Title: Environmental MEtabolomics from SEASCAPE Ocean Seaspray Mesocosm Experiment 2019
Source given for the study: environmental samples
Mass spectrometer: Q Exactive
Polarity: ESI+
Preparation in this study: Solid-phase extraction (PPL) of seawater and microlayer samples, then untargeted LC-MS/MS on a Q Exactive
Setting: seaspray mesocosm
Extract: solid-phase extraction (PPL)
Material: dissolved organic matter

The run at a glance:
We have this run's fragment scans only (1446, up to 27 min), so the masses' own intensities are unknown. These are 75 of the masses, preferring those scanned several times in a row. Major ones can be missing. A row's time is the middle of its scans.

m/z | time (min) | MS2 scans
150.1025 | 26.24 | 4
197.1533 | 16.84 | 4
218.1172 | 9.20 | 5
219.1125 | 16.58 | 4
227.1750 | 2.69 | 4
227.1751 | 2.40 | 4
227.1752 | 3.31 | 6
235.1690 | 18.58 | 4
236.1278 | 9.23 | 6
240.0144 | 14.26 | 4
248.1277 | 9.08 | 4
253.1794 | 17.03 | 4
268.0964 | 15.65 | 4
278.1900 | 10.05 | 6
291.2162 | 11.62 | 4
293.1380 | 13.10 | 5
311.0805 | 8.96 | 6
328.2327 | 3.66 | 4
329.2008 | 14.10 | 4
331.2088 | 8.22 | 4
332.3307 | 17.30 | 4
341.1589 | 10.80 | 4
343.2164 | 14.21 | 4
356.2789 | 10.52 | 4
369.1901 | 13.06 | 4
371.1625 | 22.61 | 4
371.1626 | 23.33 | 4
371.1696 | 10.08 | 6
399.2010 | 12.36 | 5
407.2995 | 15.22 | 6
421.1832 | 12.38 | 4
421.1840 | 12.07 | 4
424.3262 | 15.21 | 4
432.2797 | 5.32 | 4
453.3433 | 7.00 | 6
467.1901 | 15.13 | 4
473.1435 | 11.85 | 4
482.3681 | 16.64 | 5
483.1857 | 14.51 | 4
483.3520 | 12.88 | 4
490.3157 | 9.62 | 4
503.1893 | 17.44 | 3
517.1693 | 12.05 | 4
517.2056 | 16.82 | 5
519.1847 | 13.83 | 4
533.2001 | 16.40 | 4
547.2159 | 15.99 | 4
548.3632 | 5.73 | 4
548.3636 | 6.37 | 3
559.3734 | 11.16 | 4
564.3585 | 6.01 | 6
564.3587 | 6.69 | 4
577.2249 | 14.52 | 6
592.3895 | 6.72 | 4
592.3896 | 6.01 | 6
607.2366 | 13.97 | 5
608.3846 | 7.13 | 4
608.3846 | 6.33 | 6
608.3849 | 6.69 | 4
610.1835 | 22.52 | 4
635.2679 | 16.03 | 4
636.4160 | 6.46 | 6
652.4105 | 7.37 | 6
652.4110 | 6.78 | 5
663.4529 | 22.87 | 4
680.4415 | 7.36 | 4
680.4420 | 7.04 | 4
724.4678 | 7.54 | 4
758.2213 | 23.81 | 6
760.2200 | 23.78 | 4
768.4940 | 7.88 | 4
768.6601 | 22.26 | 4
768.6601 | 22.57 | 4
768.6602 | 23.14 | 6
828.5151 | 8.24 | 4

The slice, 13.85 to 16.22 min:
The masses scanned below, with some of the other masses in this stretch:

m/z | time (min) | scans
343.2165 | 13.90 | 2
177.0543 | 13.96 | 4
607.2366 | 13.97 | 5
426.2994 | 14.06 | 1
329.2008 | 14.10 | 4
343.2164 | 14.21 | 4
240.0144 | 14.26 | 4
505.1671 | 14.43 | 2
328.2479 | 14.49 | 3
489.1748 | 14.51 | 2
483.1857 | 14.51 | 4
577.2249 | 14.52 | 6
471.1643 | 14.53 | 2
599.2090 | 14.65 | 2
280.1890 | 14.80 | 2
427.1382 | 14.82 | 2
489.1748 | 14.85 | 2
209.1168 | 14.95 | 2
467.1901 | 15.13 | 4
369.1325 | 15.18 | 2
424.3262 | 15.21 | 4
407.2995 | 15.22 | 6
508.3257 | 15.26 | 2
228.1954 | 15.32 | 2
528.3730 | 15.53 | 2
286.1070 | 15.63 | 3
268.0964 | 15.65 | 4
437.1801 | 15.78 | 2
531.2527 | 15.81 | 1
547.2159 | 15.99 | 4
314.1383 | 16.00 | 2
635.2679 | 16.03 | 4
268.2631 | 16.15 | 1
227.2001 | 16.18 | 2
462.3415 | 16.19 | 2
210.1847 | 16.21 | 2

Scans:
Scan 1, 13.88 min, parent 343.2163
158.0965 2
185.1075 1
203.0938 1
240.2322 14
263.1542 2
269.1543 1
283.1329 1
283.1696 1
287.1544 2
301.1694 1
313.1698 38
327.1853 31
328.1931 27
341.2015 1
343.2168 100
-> C24H27N2+; most likely C24H26N2 as [M+H]+. No structure assigned. Confidence 0.80.
Possible structures for C24H26N2 [M+H]+ (probability): CC1=CC(C)(C)Nc2ccc(Cc3ccc4nc(C)cc(C)c4c3)cc21 0.25; none of these 0.75
Peak assignments: 343.2168: precursor; 328.1931: C23H24N2+•; 327.1853: C23H23N2+ loss of CH4; 313.1698: C22H21N2+ loss of C2H6; 287.1544: C20H19N2+ loss of C4H8; 263.1542: C18H19N2+ loss of C6H8; 158.0965: C11H12N+

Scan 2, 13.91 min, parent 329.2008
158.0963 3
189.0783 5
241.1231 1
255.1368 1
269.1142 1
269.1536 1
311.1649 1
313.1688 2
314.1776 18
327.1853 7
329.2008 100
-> Ion formula probably C23H25N2+. Confidence 0.87.
Peak assignments: 329.2008: precursor; 314.1776: C22H22N2+•; 313.1688: C22H21N2+ loss of CH4; 158.0963: C11H12N+

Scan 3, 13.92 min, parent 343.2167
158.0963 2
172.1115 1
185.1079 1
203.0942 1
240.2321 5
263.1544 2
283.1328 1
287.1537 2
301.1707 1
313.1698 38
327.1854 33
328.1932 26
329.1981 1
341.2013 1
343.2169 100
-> C24H27N2+; most likely C24H26N2 as [M+H]+. No structure assigned. Confidence 0.80.
Possible structures for C24H26N2 [M+H]+ (probability): CC1=CC(C)(C)Nc2ccc(Cc3ccc4nc(C)cc(C)c4c3)cc21 0.25; none of these 0.75
Peak assignments: 343.2169: precursor; 328.1932: C23H24N2+•; 327.1854: C23H23N2+ loss of CH4; 313.1698: C22H21N2+ loss of C2H6; 287.1537: C20H19N2+ loss of C4H8; 263.1544: C18H19N2+ loss of C6H8; 158.0963: C11H12N+

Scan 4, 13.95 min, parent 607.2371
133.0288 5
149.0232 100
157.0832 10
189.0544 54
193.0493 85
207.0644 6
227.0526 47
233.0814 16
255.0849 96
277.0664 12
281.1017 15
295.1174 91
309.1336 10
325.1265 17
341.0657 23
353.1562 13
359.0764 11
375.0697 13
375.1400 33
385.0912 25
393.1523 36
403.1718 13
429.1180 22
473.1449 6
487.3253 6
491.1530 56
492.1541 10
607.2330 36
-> C28H40NaO13+; most likely C28H40O13 as [M+Na]+. No structure assigned. Confidence 0.72.
Peak assignments: 607.2330: precursor; 403.1718: C20H28NaO7+; 375.1400: C18H24NaO7+; 353.1562: C16H26NaO7+; 325.1265: C16H21O7+; 309.1336: C16H21O6+; 295.1174: C15H19O6+; 281.1017: C14H17O6+; 255.0849: C12H15O6+; 227.0526: C8H12NaO6+; 207.0644: C11H11O4+; 193.0493: C10H9O4+; 189.0544: C11H9O3+; 157.0832: C6H14NaO3+; 149.0232: C8H5O3+; 133.0288: C8H5O2+

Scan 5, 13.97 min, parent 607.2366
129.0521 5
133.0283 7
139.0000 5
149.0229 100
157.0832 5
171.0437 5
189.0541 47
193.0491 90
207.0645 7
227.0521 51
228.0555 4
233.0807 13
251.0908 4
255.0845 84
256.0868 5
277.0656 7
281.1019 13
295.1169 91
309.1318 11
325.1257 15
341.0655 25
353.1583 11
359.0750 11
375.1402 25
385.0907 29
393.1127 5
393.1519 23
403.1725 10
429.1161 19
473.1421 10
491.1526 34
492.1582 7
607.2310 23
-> Ion formula probably C28H40NaO13+. This scan alone may not settle the call. Confidence 0.71.
Peak assignments: 607.2310: precursor; 491.1526: C22H28NaO11+; 473.1421: C22H26NaO10+; 403.1725: C20H28NaO7+; 393.1519: C18H26NaO8+; 375.1402: C18H24NaO7+; 353.1583: C18H25O7+; 325.1257: C14H22NaO7+; 309.1318: C16H21O6+; 295.1169: C15H19O6+; 281.1019: C14H17O6+; 251.0908: C13H15O5+; 233.0807: C13H13O4+; 227.0521: C8H12NaO6+; 207.0645: C11H11O4+; 193.0491: C10H9O4+; 189.0541: C11H9O3+; 171.0437: C11H7O2+; 157.0832: C6H14NaO3+; 149.0229: C8H5O3+; 139.0000: C4H4NaO4+; 133.0283: C8H5O2+; 129.0521: C4H10NaO3+

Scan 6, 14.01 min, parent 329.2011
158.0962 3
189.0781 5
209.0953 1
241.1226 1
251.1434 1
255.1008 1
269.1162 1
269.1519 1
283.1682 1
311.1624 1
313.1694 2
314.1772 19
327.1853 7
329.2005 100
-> Ion formula probably C23H25N2+. Confidence 0.87.
Peak assignments: 329.2005: precursor; 314.1772: C22H22N2+•; 313.1694: C22H21N2+ loss of CH4; 158.0962: C11H12N+

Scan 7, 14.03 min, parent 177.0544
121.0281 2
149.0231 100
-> Tentatively Monoethyl phthalate, CCOC(=O)c1ccccc1C(=O)O (C10H10O4, [M+H-H2O]+). Confidence 0.63.
Possible structures for C10H10O4 [M+H-H2O]+ (probability): Monoethyl phthalate, CCOC(=O)c1ccccc1C(=O)O 0.63; none of these 0.37
Peak assignments: 149.0231: C8H5O3+ loss of C2H4

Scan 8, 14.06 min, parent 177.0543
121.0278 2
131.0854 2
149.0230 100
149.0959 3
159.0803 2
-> Tentatively Monoethyl phthalate, CCOC(=O)c1ccccc1C(=O)O (C10H10O4, [M+H-H2O]+). Confidence 0.65.
Possible structures for C10H10O4 [M+H-H2O]+ (probability): Monoethyl phthalate, CCOC(=O)c1ccccc1C(=O)O 0.65; none of these 0.35
Peak assignments: 149.0230: C8H5O3+ loss of C2H4

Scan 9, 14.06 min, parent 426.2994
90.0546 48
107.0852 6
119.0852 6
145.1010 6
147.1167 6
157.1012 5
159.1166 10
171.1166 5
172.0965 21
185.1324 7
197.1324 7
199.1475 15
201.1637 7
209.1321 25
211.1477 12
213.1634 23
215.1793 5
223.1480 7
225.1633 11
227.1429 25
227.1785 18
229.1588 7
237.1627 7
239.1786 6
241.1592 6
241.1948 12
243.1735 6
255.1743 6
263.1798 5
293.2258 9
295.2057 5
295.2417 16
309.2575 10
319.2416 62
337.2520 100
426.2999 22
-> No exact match. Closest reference: Ala-DCA, CC(NC(=O)CCC(C)C1CCC2C3CCC4CC(O)CCC4(C)C3CC(O)C12C)C(=O)O ([M+H-2H2O]+ 428.3159), shifted by -2.0157 (-H2). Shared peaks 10, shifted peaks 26. That gives C27H40NO3+. The scaffold is a hypothesis.
Peak assignments: 426.2999: precursor; 337.2520: C24H33O+ loss of C3H7NO2; 319.2416: C24H31+; 295.2417: C22H31+; 295.2057: C21H27O+; 263.1798: C20H23+; 255.1743: C18H23O+; 243.1735: C17H23O+; 241.1948: C18H25+; 239.1786: C18H23+; 237.1627: C18H21+; 229.1588: C16H21O+; 227.1785: C17H23+; 227.1429: C16H19O+; 225.1633: C17H21+; 223.1480: C17H19+; 215.1793: C16H23+; 213.1634: C16H21+; 211.1477: C16H19+; 209.1321: C16H17+; 201.1637: C15H21+; 199.1475: C15H19+; 197.1324: C15H17+; 185.1324: C14H17+; 172.0965: C8H14NO3+; 171.1166: C13H15+; 159.1166: C12H15+; 157.1012: C12H13+; 147.1167: C11H15+; 145.1010: C11H13+; 119.0852: C9H11+; 107.0852: C8H11+; 90.0546: C3H8NO2+

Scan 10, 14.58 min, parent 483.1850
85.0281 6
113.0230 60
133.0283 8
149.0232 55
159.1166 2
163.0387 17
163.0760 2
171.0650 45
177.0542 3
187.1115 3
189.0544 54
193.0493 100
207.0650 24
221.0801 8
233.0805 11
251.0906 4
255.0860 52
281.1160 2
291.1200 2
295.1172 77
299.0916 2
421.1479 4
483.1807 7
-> Ion formula probably C23H31O11+. Confidence 0.82.
Peak assignments: 483.1807: precursor; 421.1479: C21H25O9+ loss of C2H6O2; 295.1172: C15H19O6+; 255.0860: C12H15O6+; 251.0906: C13H15O5+; 233.0805: C13H13O4+; 221.0801: C12H13O4+; 207.0650: C11H11O4+; 193.0493: C10H9O4+; 189.0544: C11H9O3+; 171.0650: C8H11O4+; 163.0387: C9H7O3+; 149.0232: C8H5O3+; 133.0283: C8H5O2+; 113.0230: C5H5O3+; 85.0281: C4H5O2+

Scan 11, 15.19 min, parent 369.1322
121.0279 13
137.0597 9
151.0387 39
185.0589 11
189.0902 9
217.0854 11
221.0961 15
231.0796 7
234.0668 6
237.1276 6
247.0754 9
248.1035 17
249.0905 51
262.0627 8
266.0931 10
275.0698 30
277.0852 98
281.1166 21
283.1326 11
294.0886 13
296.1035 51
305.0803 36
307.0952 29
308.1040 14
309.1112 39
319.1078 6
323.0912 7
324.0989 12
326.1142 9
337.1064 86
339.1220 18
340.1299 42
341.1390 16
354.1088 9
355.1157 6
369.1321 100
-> C21H21O6+; most likely C21H20O6 as [M+H]+. No structure assigned. Confidence 0.97.
Peak assignments: 369.1321: precursor; 355.1157: C20H19O6+ loss of CH2; 340.1299: C20H20O5+•; 339.1220: C20H19O5+ loss of CH2O; 337.1064: C20H17O5+ loss of CH4O; 324.0989: C19H16O5+•; 323.0912: C19H15O5+ loss of C2H6O; 309.1112: C19H17O4+ loss of C2H4O2; 308.1040: C19H16O4+•; 307.0952: C19H15O4+ loss of C2H6O2; 305.0803: C19H13O4+; 296.1035: C18H16O4+•; 294.0886: C18H14O4+•; 283.1326: C18H19O3+ loss of C3H2O3; 281.1166: C18H17O3+ loss of C3H4O3; 277.0852: C18H13O3+ loss of C3H8O3; 275.0698: C18H11O3+; 266.0931: C17H14O3+•; 249.0905: C17H13O2+; 248.1035: C14H16O4+•; 247.0754: C17H11O2+; 237.1276: C17H17O+; 231.0796: C17H11O+; 221.0961: C16H13O+; 217.0854: C13H13O3+; 189.0902: C12H13O2+; 185.0589: C12H9O2+; 151.0387: C8H7O3+; 137.0597: C8H9O2+; 121.0279: C7H5O2+

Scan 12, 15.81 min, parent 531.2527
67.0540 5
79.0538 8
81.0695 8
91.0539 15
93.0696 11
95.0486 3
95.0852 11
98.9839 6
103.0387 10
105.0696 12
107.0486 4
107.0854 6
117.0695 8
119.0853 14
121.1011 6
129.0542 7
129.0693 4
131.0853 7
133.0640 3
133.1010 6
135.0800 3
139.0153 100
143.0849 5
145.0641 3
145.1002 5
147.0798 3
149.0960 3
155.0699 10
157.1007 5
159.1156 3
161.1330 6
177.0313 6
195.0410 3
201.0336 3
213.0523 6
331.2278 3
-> Fragments with one fitting formula: 155.0699 C8H11O3+, 133.1010 C10H13+, 131.0853 C10H11+, 129.0542 C6H9O3+, 121.1011 C9H13+, 119.0853 C9H11+, 117.0695 C9H9+, 107.0854 C8H11+, 105.0696 C8H9+, 103.0387 C4H7O3+, 95.0852 C7H11+, 93.0696 C7H9+, 91.0539 C7H7+, 81.0695 C6H9+, 79.0538 C6H7+. Formula: undetermined. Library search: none.

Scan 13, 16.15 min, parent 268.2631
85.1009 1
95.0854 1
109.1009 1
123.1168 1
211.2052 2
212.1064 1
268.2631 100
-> Ion formula probably C17H34NO+. Confidence 0.89.
Peak assignments: 268.2631: precursor; 211.2052: C14H27O+ loss of C3H7N; 123.1168: C9H15+; 109.1009: C8H13+; 95.0854: C7H11+; 85.1009: C6H13+

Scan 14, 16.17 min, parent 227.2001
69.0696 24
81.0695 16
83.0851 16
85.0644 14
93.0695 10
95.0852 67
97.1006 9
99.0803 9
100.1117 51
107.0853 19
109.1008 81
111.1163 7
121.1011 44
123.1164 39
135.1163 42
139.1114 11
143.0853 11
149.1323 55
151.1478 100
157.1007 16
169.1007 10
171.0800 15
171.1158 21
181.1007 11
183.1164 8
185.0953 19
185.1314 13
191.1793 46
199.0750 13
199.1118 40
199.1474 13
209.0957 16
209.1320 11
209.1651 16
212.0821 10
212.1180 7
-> C14H27O2+; most likely C14H26O2 as [M+H]+. No structure assigned. Confidence 0.90.
Peak assignments: 191.1793: C14H23+ loss of 2 H2O; 151.1478: C11H19+ loss of C3H8O2; 149.1323: C11H17+; 139.1114: C9H15O+ loss of C5H12O; 123.1164: C9H15+; 121.1011: C9H13+; 111.1163: C8H15+; 109.1008: C8H13+; 107.0853: C8H11+; 99.0803: C6H11O+; 97.1006: C7H13+; 95.0852: C7H11+; 93.0695: C7H9+; 85.0644: C5H9O+; 83.0851: C6H11+; 81.0695: C6H9+; 69.0696: C5H9+

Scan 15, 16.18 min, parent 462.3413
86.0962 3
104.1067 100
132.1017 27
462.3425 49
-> Tentatively LDGCC 14:0, CCCCCCCCCCCCCC(=O)OCC(O)COC(OCC[N+](C)(C)C)C(=O)[O-] or a related isomer (C24H47NO7, [M+H]+). Confidence 0.63.
Peak assignments: 462.3425: precursor; 132.1017: C6H14NO2+; 104.1067: C5H14NO+

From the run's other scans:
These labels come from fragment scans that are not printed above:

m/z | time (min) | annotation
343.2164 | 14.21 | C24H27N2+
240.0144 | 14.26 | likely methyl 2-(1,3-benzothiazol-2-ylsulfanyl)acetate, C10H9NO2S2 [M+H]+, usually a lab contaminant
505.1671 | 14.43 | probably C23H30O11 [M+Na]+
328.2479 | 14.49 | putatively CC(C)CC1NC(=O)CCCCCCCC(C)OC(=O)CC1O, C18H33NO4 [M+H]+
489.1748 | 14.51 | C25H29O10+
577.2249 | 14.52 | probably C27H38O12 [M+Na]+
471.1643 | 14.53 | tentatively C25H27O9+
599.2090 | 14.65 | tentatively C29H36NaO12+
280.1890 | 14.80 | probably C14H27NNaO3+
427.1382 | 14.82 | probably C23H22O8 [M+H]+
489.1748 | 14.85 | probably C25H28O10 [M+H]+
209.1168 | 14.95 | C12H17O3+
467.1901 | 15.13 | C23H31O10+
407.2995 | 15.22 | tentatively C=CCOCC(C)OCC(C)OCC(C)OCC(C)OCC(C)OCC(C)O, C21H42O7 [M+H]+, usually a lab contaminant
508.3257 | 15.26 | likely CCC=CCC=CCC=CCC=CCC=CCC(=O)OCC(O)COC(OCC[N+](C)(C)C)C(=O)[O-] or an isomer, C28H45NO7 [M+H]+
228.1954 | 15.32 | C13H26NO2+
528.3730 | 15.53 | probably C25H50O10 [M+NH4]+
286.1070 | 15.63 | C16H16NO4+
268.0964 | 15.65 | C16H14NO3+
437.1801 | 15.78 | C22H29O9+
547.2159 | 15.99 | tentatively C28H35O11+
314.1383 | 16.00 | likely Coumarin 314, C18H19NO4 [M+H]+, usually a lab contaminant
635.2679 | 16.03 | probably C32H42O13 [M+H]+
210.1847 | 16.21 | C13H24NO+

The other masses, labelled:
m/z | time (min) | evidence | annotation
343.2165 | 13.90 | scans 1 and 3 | probably C24H26N2 [M+H]+
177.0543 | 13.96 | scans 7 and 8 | tentatively Monoethyl phthalate, C10H10O4 [M+H-H2O]+, usually a lab contaminant
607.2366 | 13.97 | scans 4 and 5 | probably C28H40O13 [M+Na]+
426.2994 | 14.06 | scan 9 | C27H40NO3+
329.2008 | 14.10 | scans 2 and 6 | tentatively C23H25N2+
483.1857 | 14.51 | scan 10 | tentatively C23H31O11+
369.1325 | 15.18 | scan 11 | probably C21H20O6 [M+H]+
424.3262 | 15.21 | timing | probably [M+NH4]+ of the molecule that gives 407.2995 (tentatively C=CCOCC(C)OCC(C)OCC(C)OCC(C)OCC(C)OCC(C)O), usually a lab contaminant
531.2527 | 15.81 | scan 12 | unknown
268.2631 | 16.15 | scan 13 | tentatively C17H34NO+
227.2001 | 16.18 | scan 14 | probably C14H26O2 [M+H]+
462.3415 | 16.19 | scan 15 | tentatively LDGCC 14:0 or an isomer, C24H47NO7 [M+H]+

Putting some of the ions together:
- At 15.22 min, 2 masses probably come from one molecule, tentatively C=CCOCC(C)OCC(C)OCC(C)OCC(C)OCC(C)OCC(C)O (C21H42O7), usually a lab contaminant: 407.2995 [M+H]+ and 424.3262 [M+NH4]+.